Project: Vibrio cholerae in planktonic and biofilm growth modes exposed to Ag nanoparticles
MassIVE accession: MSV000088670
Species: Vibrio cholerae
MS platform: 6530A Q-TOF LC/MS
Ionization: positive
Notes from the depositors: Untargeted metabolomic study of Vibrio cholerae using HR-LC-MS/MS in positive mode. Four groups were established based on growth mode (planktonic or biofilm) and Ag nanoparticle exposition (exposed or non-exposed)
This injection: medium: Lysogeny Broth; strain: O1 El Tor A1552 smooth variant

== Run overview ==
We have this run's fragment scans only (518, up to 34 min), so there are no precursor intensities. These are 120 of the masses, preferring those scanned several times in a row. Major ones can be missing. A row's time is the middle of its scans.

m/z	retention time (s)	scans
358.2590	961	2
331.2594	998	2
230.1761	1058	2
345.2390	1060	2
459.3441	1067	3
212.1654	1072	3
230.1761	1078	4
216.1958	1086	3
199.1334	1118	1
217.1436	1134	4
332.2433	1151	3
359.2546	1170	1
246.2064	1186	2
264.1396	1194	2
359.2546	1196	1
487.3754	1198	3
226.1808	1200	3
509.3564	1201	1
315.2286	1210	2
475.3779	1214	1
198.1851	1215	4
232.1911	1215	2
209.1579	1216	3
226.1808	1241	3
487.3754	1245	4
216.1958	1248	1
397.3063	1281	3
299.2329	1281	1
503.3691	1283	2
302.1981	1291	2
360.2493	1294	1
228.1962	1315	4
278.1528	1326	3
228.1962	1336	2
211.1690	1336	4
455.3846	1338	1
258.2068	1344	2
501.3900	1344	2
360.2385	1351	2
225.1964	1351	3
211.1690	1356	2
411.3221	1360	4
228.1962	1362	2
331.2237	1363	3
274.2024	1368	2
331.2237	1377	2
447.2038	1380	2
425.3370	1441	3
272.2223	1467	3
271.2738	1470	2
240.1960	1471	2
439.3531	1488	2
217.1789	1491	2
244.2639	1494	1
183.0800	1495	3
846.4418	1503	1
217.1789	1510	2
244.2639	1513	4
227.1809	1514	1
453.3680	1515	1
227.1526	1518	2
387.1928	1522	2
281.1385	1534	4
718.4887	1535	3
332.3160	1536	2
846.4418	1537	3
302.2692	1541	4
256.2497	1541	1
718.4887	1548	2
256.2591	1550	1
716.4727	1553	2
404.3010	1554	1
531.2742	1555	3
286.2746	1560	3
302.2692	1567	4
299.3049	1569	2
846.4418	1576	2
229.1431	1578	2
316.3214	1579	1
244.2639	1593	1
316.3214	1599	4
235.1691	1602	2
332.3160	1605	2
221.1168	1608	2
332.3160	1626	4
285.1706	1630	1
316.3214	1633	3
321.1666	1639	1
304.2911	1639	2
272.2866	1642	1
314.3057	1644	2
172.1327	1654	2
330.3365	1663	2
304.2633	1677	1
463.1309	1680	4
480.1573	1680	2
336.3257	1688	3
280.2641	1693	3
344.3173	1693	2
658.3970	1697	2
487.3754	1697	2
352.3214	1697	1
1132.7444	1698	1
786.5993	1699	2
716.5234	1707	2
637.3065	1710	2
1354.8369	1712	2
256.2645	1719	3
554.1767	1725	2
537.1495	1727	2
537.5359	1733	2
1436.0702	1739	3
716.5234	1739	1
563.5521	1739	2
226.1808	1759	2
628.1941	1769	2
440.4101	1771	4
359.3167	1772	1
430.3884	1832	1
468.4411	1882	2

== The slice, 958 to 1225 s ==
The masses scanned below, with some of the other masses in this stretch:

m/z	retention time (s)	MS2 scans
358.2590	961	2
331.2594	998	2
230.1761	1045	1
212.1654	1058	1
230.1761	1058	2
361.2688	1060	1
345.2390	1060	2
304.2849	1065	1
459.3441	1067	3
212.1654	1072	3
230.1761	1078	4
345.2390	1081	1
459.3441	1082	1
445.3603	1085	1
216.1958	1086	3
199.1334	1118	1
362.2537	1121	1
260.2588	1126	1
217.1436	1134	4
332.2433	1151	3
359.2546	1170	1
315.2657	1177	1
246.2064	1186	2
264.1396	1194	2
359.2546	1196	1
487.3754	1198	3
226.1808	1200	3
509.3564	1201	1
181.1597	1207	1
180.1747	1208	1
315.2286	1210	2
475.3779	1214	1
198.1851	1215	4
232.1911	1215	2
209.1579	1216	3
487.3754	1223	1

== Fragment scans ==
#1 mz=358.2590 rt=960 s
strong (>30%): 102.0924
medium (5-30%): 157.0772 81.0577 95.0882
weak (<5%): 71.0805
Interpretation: Best ion formula, uncertain: C19H36NO5+. A better scan would help confirm this.

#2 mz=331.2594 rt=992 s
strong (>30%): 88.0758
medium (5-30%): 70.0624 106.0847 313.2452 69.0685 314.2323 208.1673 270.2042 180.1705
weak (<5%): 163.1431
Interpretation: Ranked ion formulas (unconfirmed): C17H35N2O4+ 0.94. Top candidate: [M+H]+ of C17H34N2O4. If C17H35N2O4+: peaks explained: 314.2323 C17H32NO4+, 270.2042 C15H28NO3+, 163.1431 C7H19N2O2+, 88.0758 C4H10NO+.

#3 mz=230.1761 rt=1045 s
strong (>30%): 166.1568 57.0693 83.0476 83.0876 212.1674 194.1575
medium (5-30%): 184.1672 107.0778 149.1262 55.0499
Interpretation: Best ion formula, uncertain: C12H24NO3+. A better scan would help confirm this.

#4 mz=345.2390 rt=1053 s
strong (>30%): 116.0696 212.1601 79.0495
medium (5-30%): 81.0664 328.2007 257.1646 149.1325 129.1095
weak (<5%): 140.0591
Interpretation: Best ion formula, uncertain: C17H33N2O5+.
Fragment ions:
- 116.0696 = C5H10NO2+
- 149.1325 = C11H17+
- 257.1646 = C16H21N2O+
Structure candidates for C17H32N2O5 [M+H]+, most likely first:
- 12% NC(CCCNC(=O)CCCCCCCCCCC(=O)O)C(=O)O (in silico)
- 88% none of these

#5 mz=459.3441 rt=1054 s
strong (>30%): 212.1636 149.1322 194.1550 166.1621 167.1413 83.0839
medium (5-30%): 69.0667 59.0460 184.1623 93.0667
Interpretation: Composition C24H47N2O6+; not identified further. Another ion of the same compound would help confirm this.

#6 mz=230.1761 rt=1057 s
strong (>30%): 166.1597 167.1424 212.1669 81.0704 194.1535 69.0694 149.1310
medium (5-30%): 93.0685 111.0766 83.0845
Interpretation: Ion C12H24NO3+, likely [M+H]+ of C12H23NO3; structure open. A better scan would help confirm this.
Fragment ions:
- 69.0694 = C5H9+
- 81.0704 = C6H9+
- 83.0845 = C6H11+
- 93.0685 = C7H9+
- 149.1310 = C11H17+
- 167.1424 = C11H19O+ (loss of CH5NO2)
- 194.1535 = C12H20NO+ (loss of 2 H2O)
Structure candidates for C12H23NO3 [M+H]+, most likely first:
- 17% 12-amino-12-oxododecanoic acid, NC(=O)CCCCCCCCCCC(=O)O (in silico)
- 83% none of these

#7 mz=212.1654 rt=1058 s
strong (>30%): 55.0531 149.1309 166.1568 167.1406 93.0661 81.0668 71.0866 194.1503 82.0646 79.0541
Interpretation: Appears at about the same time as scan 6, and the two masses fit one molecule, C12H23NO3, as [M+H]+ there and [M+H-H2O]+ here. That would make the ion C12H22NO2+.

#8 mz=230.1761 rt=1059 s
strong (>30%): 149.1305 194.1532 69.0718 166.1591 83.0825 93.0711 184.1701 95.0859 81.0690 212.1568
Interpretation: Composition C12H24NO3+; not identified further. A better scan would help confirm this.

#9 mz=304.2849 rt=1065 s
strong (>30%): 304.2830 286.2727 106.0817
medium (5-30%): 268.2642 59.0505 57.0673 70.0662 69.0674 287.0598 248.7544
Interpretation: Composition C17H38NO3+; not identified further.
Fragment ions:
- 286.2727 = C17H36NO2+ (loss of H2O)
- 304.2830 = C17H38NO3+ precursor

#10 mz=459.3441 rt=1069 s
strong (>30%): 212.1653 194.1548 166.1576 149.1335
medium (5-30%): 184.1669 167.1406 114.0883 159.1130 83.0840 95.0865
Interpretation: Best ion formula, uncertain: C24H47N2O6+. Another ion of the same compound would help confirm this.

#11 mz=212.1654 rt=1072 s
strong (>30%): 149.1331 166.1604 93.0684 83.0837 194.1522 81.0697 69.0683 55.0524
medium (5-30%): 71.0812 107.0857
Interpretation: Composition C12H22NO2+; not identified further. A better scan would help confirm this.

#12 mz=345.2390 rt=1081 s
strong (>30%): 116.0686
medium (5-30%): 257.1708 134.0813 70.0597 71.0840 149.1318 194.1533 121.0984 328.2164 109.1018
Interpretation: Best ion formula, uncertain: C17H33N2O5+. A better scan would help confirm this.

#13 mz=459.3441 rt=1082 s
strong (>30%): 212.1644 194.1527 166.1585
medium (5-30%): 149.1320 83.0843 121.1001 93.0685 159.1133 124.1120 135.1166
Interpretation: Best ion formula, uncertain: C24H47N2O6+.
Fragment ions:
- 83.0843 = C6H11+
- 121.1001 = C9H13+
- 124.1120 = C8H14N+
- 135.1166 = C10H15+
- 149.1320 = C11H17+
- 166.1585 = C11H20N+
- 194.1527 = C12H20NO+
- 212.1644 = C12H22NO2+

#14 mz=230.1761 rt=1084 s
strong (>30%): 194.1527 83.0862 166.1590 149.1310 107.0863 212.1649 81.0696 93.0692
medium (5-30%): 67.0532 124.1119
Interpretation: Ion C12H24NO3+, likely [M+H]+ of C12H23NO3; structure open. A better scan would help confirm this.
Fragment ions:
- 67.0532 = C5H7+
- 81.0696 = C6H9+
- 83.0862 = C6H11+
- 93.0692 = C7H9+
- 124.1119 = C8H14N+
- 149.1310 = C11H17+
- 166.1590 = C11H20N+ (loss of CH2O2 + H2O)
- 194.1527 = C12H20NO+ (loss of 2 H2O)
Structure candidates for C12H23NO3 [M+H]+, most likely first:
- 12% 12-amino-12-oxododecanoic acid, NC(=O)CCCCCCCCCCC(=O)O (in silico)
- 5% 11-formamidoundecanoic acid, O=CNCCCCCCCCCCC(=O)O
- 83% none of these

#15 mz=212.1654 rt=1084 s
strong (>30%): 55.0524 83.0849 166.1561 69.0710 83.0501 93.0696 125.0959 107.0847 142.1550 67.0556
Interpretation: Composition C12H22NO2+; not identified further.

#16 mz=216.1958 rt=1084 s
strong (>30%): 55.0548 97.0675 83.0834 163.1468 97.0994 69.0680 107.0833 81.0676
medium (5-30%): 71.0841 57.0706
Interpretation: Ion C12H26NO2+, likely [M+H]+ of C12H25NO2; structure open. Much of the strong signal is not assigned to this ion.

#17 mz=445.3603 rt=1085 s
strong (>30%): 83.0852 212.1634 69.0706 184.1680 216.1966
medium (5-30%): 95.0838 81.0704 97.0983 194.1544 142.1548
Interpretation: Low-mass fragments fit 83.0852 C6H11+.

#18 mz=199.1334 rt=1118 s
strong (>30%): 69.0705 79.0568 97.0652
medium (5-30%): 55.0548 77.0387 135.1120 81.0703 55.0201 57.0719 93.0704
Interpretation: Composition C11H19O3+; not identified further.
Fragment ions:
- 55.0548 = C4H7+
- 69.0705 = C5H9+
- 77.0387 = C6H5+
- 81.0703 = C6H9+
- 93.0704 = C7H9+
- 97.0652 = C6H9O+

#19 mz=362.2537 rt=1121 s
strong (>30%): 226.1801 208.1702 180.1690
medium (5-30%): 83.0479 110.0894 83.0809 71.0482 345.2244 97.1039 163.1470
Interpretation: Best ion formula, uncertain: C18H36NO6+.
Fragment ions:
- 71.0482 = C4H7O+
- 83.0479 = C5H7O+
- 163.1470 = C12H19+
- 226.1801 = C13H24NO2+
- 345.2244 = C18H33O6+ (loss of NH3)

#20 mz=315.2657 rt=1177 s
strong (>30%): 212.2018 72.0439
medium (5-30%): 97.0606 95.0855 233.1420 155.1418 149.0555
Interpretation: Best ion formula, uncertain: C17H35N2O3+. A better scan would help confirm this.

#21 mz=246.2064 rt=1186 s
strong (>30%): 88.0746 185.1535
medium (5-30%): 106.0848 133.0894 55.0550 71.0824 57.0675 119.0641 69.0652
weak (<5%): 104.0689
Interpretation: Ion C13H28NO3+, likely [M+H]+ of C13H27NO3; structure open. A better scan would help confirm this.
Fragment ions:
- 55.0550 = C4H7+
- 88.0746 = C4H10NO+
- 185.1535 = C11H21O2+ (loss of C2H7NO)
Structure candidates for C13H27NO3 [M+H]+, most likely first:
- 44% N,N-bis(2-hydroxyethyl)nonanamide, CCCCCCCCC(=O)N(CCO)CCO
- 56% none of these

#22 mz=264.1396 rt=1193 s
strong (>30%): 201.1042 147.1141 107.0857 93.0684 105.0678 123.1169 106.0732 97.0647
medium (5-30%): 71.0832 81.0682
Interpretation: Low-mass fragments fit 123.1169 C9H15+, 97.0647 C6H9O+.

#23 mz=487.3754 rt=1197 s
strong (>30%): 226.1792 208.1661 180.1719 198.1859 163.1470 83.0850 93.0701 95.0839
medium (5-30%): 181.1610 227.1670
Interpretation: Low-mass fragments fit 163.1470 C12H19+, 93.0701 C7H9+, 83.0850 C6H11+.

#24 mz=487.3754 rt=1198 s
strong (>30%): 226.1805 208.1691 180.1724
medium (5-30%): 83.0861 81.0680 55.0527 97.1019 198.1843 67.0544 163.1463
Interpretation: Low-mass fragments fit 67.0544 C5H7+.

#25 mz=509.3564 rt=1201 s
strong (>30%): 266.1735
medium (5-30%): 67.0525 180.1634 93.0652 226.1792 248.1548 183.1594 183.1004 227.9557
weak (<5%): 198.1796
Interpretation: Best ion formula, uncertain: C26H50N2NaO6+. Another ion of the same compound would help confirm this.
Fragment ions:
- 93.0652 = C2H9N2O2+
- 183.1004 = C10H15O3+
- 226.1792 = C13H24NO2+
- 266.1735 = C15H24NO3+

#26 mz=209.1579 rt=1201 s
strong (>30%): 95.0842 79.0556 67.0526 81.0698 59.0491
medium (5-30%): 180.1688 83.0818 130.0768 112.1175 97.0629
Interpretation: No annotation.

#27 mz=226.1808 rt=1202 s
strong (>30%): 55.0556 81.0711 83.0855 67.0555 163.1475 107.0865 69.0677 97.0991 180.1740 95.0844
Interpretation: Composition C13H24NO2+; not identified further. A better scan would help confirm this.

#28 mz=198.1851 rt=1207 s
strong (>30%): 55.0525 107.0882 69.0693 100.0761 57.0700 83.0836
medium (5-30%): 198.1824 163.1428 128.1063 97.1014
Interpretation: Composition C12H24NO+; not identified further. A better scan would help confirm this.

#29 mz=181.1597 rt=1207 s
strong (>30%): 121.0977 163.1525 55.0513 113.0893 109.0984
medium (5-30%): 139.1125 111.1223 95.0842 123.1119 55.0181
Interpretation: Mass differences fit C3H6 to 139.1125. Low-mass fragments fit 55.0181 C3H3O+.

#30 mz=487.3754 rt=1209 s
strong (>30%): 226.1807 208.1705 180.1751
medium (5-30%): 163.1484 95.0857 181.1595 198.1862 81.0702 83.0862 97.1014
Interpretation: Low-mass fragments fit 97.1014 C7H13+, 95.0857 C7H11+, 81.0702 C6H9+.

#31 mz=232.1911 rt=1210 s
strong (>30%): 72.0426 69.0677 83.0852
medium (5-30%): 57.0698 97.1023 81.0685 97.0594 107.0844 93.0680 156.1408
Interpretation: Composition C12H26NO3+; not identified further. A better scan would help confirm this. Much of the strong signal is not assigned to this ion.

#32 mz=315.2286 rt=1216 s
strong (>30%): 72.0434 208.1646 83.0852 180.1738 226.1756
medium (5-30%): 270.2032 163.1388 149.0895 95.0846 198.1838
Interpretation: Ion C16H31N2O4+, likely [M+H]+ of C16H30N2O4; structure open. A better scan would help confirm this.
Fragment ions:
- 72.0434 = C3H6NO+
- 83.0852 = C6H11+
- 95.0846 = C7H11+
- 180.1738 = C12H22N+
- 198.1838 = C12H24NO+

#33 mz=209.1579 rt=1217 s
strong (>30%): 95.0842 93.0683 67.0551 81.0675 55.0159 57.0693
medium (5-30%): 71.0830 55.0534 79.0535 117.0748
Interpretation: Unknown.

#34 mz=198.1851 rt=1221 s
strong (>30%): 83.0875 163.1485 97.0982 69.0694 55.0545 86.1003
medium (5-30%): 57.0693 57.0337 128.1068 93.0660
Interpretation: Composition C12H24NO+; not identified further. Much of the strong signal is not assigned to this ion.

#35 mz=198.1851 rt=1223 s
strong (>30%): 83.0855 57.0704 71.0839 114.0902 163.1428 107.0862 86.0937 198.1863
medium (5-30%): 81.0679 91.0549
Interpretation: Composition C12H24NO+; not identified further. A better scan would help confirm this.

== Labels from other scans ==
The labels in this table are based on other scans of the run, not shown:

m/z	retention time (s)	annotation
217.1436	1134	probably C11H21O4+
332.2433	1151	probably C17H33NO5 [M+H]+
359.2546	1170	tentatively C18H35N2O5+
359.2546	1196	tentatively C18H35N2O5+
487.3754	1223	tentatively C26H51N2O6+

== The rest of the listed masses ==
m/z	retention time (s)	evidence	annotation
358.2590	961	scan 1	tentatively C19H36NO5+
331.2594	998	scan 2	not assigned
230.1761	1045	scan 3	tentatively C12H24NO3+
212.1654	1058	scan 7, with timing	probably [M+H-H2O]+ of the molecule that gives 230.1761 (C12H23NO3)
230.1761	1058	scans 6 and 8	probably C12H23NO3 [M+H]+
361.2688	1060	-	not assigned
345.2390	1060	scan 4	tentatively C17H33N2O5+
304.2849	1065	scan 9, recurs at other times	C17H38NO3+ (perhaps background, or a peak's tail)
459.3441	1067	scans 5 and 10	probably C24H47N2O6+
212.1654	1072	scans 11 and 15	probably C12H22NO2+
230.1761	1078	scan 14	probably C12H23NO3 [M+H]+
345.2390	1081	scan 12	tentatively C17H33N2O5+
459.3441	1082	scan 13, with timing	probably [2M+H]+ of the molecule that gives 230.1761 (C12H23NO3)
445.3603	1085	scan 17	not assigned
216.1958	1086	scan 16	probably C12H25NO2 [M+H]+ (the spectrum may be mixed)
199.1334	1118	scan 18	C11H19O3+
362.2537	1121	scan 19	tentatively C18H36NO6+
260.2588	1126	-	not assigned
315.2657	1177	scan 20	tentatively C17H35N2O3+
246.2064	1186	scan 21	probably C13H27NO3 [M+H]+
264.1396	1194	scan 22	not assigned
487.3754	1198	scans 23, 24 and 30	not assigned
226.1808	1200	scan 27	probably C13H24NO2+
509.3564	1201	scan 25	tentatively C26H50N2NaO6+
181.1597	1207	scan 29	not assigned
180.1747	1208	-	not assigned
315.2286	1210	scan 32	probably C16H30N2O4 [M+H]+
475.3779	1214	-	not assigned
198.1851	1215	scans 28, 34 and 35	probably C12H24NO+
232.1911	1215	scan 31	probably C12H26NO3+ (the spectrum may be mixed)
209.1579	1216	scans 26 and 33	not assigned

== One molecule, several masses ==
- At 1058 s, 2 masses probably come from one molecule, C12H23NO3: 230.1761 [M+H]+ and 212.1654 [M+H-H2O]+.
- At 1078 s, 2 masses probably come from one molecule, C12H23NO3: 230.1761 [M+H]+ and 459.3441 [2M+H]+.